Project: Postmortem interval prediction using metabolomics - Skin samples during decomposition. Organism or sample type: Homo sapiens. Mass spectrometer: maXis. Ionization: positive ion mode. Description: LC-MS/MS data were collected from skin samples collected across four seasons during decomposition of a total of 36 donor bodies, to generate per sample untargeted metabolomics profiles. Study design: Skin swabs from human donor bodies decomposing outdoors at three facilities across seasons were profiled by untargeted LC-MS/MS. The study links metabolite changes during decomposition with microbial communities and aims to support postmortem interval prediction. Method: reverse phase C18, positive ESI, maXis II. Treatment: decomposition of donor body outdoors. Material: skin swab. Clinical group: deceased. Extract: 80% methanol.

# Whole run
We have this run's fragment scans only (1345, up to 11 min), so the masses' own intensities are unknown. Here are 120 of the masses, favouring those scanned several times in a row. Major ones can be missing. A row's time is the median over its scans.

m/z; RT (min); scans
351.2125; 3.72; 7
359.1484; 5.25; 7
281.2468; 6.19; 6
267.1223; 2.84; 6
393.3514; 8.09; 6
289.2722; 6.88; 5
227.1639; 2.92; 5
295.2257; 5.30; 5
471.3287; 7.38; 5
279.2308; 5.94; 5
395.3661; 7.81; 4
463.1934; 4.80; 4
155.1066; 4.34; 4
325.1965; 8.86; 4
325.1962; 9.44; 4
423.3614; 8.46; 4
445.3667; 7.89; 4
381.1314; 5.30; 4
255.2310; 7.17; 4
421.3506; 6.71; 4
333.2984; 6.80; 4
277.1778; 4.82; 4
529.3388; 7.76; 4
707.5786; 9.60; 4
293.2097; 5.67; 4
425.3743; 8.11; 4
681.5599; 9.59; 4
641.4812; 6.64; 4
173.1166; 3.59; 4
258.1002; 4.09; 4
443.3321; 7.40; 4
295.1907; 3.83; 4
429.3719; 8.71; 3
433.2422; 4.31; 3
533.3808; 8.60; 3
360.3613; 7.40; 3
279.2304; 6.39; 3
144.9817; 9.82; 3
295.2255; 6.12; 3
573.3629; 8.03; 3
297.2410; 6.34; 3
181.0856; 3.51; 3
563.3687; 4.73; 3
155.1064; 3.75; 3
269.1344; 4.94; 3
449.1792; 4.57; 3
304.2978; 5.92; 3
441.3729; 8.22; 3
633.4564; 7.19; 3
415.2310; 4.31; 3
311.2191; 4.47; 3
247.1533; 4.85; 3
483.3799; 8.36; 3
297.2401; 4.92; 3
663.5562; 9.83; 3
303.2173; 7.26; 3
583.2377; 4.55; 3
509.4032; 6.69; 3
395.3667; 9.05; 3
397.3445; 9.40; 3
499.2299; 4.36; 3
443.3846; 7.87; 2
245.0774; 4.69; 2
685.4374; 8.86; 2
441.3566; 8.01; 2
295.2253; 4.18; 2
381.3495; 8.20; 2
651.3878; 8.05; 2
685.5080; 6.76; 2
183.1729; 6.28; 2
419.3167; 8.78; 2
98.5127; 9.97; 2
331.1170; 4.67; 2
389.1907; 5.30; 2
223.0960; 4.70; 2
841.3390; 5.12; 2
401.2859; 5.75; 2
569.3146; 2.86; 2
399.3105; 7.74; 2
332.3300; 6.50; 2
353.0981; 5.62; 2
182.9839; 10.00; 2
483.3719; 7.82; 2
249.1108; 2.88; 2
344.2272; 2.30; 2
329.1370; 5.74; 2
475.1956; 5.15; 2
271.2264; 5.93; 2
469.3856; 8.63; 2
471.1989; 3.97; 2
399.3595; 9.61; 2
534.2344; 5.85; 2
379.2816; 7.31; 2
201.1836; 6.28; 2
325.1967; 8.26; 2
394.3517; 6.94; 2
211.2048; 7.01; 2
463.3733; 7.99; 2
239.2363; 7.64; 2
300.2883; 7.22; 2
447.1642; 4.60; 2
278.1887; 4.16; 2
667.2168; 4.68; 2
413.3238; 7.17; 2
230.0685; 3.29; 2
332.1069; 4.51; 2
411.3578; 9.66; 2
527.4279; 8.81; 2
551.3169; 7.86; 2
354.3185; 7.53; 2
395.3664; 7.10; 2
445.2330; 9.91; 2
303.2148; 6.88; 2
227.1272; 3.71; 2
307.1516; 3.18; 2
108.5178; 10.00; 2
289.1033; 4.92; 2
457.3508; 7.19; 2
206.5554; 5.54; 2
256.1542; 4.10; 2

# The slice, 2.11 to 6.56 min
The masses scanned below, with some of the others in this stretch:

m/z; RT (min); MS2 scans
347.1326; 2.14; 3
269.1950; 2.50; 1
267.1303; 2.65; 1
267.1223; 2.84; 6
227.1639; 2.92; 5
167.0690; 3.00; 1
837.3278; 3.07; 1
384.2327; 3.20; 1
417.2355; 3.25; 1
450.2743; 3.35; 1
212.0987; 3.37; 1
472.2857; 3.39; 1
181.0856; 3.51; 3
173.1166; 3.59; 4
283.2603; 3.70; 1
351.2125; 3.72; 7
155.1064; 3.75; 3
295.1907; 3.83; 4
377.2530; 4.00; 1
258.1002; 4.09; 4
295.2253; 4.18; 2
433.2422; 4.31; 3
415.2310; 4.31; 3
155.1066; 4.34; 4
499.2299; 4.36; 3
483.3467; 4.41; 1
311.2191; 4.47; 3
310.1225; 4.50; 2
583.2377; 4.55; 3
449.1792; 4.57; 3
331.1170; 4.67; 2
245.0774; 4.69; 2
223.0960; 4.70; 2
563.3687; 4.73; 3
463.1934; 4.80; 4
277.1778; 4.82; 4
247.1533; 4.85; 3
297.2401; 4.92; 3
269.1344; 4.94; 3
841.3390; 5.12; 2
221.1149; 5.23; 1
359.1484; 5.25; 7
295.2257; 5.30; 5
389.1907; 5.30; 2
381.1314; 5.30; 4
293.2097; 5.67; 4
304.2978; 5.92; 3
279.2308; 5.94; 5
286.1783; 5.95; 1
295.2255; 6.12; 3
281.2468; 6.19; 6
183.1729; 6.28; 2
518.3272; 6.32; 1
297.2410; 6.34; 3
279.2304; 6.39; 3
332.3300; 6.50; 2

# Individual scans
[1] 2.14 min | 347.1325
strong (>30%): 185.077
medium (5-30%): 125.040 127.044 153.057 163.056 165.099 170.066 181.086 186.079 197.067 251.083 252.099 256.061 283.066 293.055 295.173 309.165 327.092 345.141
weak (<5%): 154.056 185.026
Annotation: C15H23O9+; most likely C15H22O9 as [M+H]+. No structure assigned. Much of the strong signal is not assigned to this ion.

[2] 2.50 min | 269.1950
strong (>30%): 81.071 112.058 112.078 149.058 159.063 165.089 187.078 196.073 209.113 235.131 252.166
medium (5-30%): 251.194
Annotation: Fragments with one fitting formula: 81.071 C6H9+.

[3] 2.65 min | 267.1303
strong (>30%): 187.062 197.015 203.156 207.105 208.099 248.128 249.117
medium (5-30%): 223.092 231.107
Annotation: Ion formula probably C11H20N2NaO4+. This spectrum alone may not be enough to confirm it.

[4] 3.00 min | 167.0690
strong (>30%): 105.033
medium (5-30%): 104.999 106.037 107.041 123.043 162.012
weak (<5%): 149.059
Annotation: Likely 2-Hydroxyethyl benzoate, O=C(OCCO)c1ccccc1 (C9H10O3, [M+H]+).
Structure candidates for C9H10O3 [M+H]+, most likely first: 2-Hydroxyethyl benzoate, O=C(OCCO)c1ccccc1 (0.71); other (0.29)
Fragment ions: 105.033 C7H5O+ benzoyl; 123.043 C7H7O2+ loss of C2H4O; 149.059 C9H9O2+ loss of H2O

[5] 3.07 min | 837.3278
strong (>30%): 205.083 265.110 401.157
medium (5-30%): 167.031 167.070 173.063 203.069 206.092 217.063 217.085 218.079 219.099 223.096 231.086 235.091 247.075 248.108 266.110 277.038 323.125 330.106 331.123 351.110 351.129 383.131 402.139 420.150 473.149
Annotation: Ion formula probably C44H53O16+.
Fragment ions: 167.070 C9H11O3+; 203.069 C12H11O3+; 217.063 C16H9O+; 217.085 C13H13O3+; 219.099 C13H15O3+; 223.096 C12H15O4+; 231.086 C10H15O6+; 247.075 C17H11O2+; 265.110 C14H17O5+; 323.125 C20H19O4+; 331.123 C11H23O11+; 351.129 C14H23O10+

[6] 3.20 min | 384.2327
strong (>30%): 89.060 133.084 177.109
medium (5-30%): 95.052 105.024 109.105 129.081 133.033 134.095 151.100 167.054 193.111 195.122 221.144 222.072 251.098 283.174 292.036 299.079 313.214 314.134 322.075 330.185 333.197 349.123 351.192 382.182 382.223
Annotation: Fragments with one fitting formula: 89.060 C4H9O2+. Commonly read as 89.060 (polyethylene glycol unit), though other structures fit.

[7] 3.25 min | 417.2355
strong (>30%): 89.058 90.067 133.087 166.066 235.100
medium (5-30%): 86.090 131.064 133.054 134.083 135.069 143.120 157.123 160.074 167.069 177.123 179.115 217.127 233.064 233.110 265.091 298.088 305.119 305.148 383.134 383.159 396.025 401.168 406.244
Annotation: Fragments with one fitting formula: 89.058 C4H9O2+. Commonly read as 89.058 (polyethylene glycol unit), though other structures fit.

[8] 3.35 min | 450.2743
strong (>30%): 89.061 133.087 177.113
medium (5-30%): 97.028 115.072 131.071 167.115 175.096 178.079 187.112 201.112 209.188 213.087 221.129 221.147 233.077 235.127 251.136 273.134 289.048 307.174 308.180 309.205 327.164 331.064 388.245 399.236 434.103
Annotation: Fragments with one fitting formula: 89.061 C4H9O2+. Commonly read as 89.061 (polyethylene glycol unit), though other structures fit.

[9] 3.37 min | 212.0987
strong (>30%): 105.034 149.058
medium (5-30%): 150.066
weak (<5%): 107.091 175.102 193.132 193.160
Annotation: Likely 2-(2-Hydroxyethoxy)ethyl benzoate, O=C(OCCOCCO)c1ccccc1 (C11H14O4, [M+H]+). Class: Benzene and substituted derivatives. What was isolated is the M+1 isotope of that ion.

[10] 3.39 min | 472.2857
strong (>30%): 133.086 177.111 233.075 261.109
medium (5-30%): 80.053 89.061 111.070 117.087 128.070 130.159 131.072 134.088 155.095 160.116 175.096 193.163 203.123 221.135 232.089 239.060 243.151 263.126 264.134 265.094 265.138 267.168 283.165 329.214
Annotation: Fragments with one fitting formula: 130.159 C8H20N+, 89.061 C4H9O2+. Commonly read as 89.061 (polyethylene glycol unit), though other structures fit.

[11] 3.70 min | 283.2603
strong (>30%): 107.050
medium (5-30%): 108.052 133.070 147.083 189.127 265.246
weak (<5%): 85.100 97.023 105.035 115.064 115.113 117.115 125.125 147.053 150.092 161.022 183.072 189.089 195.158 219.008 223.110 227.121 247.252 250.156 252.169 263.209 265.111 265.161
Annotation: Ion formula probably C18H35O2+. This scan alone may not settle the call.

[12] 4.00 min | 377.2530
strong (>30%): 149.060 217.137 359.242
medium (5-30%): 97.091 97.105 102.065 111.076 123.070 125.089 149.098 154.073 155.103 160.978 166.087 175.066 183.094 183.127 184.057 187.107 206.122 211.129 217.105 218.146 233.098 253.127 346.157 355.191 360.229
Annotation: Losses from the precursor: NH3 to 360.229, H2O to 359.242.

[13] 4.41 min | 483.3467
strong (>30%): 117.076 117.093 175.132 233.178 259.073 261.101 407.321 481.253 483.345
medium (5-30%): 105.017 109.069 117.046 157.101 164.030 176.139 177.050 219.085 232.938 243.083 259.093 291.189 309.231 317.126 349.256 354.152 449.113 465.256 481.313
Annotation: Fragments with one fitting formula: 117.093 C6H13O2+, 105.017 C3H5O4+.

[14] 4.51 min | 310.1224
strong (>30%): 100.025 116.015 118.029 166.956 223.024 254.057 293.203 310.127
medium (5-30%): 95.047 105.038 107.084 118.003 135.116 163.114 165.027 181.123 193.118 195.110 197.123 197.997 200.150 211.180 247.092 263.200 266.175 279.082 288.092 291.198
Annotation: Ion formula probably C12H25NO4PS+. This scan alone may not settle the call.

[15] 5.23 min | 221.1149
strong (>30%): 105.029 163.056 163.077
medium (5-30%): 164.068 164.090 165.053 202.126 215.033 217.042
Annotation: The ion is C13H17O3+. This scan alone may not settle the call.

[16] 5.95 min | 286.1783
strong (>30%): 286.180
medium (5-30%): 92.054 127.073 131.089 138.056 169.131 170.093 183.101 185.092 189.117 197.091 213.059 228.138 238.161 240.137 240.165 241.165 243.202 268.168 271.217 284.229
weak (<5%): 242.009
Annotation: Losses from the precursor: H2O to 268.168, C2H6O to 240.137.

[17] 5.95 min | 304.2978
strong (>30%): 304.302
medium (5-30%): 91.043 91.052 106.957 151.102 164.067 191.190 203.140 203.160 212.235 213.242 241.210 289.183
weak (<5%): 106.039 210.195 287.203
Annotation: Ion formula probably C21H38N+.

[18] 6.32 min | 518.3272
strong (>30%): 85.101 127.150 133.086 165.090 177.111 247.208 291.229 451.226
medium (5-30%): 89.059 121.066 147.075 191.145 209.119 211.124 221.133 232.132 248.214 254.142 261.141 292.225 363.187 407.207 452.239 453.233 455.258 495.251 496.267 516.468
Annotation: Fragments with one fitting formula: 147.075 C5H11N2O3+, 89.059 C4H9O2+, 85.101 C6H13+. Commonly read as 89.059 (polyethylene glycol unit), though other structures fit.

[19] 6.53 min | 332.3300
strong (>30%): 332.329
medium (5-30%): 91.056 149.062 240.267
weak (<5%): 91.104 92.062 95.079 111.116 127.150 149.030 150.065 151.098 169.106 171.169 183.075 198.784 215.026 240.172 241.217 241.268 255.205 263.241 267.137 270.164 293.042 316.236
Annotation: Ion formula probably C23H42N+. This scan alone may not settle the call.

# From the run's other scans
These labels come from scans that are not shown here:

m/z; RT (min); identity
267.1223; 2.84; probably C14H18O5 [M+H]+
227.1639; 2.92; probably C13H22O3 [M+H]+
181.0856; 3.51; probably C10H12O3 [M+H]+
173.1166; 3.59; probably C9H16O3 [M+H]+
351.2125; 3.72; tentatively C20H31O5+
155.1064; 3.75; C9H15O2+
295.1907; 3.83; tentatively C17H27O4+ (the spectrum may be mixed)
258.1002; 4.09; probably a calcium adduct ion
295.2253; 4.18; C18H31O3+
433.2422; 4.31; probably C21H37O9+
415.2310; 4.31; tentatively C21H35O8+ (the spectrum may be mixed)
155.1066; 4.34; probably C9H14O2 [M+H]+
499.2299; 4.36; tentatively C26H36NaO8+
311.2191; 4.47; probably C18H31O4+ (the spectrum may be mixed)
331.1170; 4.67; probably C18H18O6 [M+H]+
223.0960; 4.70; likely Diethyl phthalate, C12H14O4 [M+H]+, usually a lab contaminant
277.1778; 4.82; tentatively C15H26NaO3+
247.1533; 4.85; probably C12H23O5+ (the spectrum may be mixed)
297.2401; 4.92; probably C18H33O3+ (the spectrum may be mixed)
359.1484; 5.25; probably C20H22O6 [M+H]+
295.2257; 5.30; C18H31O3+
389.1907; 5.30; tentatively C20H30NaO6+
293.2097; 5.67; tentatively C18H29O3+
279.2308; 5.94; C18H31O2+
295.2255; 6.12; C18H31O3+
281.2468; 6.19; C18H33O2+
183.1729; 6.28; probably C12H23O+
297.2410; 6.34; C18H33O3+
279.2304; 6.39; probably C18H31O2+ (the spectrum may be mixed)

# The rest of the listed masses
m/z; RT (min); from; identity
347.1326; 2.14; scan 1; probably C15H22O9 [M+H]+ (the spectrum may be mixed)
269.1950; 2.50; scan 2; not assigned
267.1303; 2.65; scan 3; tentatively C11H20N2NaO4+
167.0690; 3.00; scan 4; likely 2-Hydroxyethyl benzoate, C9H10O3 [M+H]+, usually a lab contaminant
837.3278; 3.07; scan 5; tentatively C44H53O16+
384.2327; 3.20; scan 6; not assigned
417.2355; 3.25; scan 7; not assigned
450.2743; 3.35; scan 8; not assigned
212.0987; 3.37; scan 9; perhaps an isotope peak of C11H15O4+
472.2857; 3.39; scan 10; not assigned
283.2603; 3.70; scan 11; tentatively C18H35O2+
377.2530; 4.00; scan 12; not assigned
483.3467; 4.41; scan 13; not assigned
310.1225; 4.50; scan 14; tentatively C12H25NO4PS+
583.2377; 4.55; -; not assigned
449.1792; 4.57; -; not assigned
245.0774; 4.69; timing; probably [M+Na]+ of the molecule that gives 223.0960 (likely Diethyl phthalate), usually a lab contaminant
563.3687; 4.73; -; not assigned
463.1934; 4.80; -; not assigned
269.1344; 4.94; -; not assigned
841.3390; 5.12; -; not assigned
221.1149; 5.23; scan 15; probably C13H17O3+
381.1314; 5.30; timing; probably [M+Na]+ of the molecule that gives 359.1484 (C20H22O6)
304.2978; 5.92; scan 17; tentatively C21H38N+
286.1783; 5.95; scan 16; not assigned
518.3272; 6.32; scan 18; not assigned
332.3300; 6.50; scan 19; tentatively C23H42N+

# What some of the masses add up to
- At 4.70 min, 2 masses probably come from one molecule, likely Diethyl phthalate (C12H14O4), usually a lab contaminant: 223.0960 [M+H]+ and 245.0774 [M+Na]+.
- At 5.25 min, 2 masses probably come from one molecule, C20H22O6: 359.1484 [M+H]+ and 381.1314 [M+Na]+.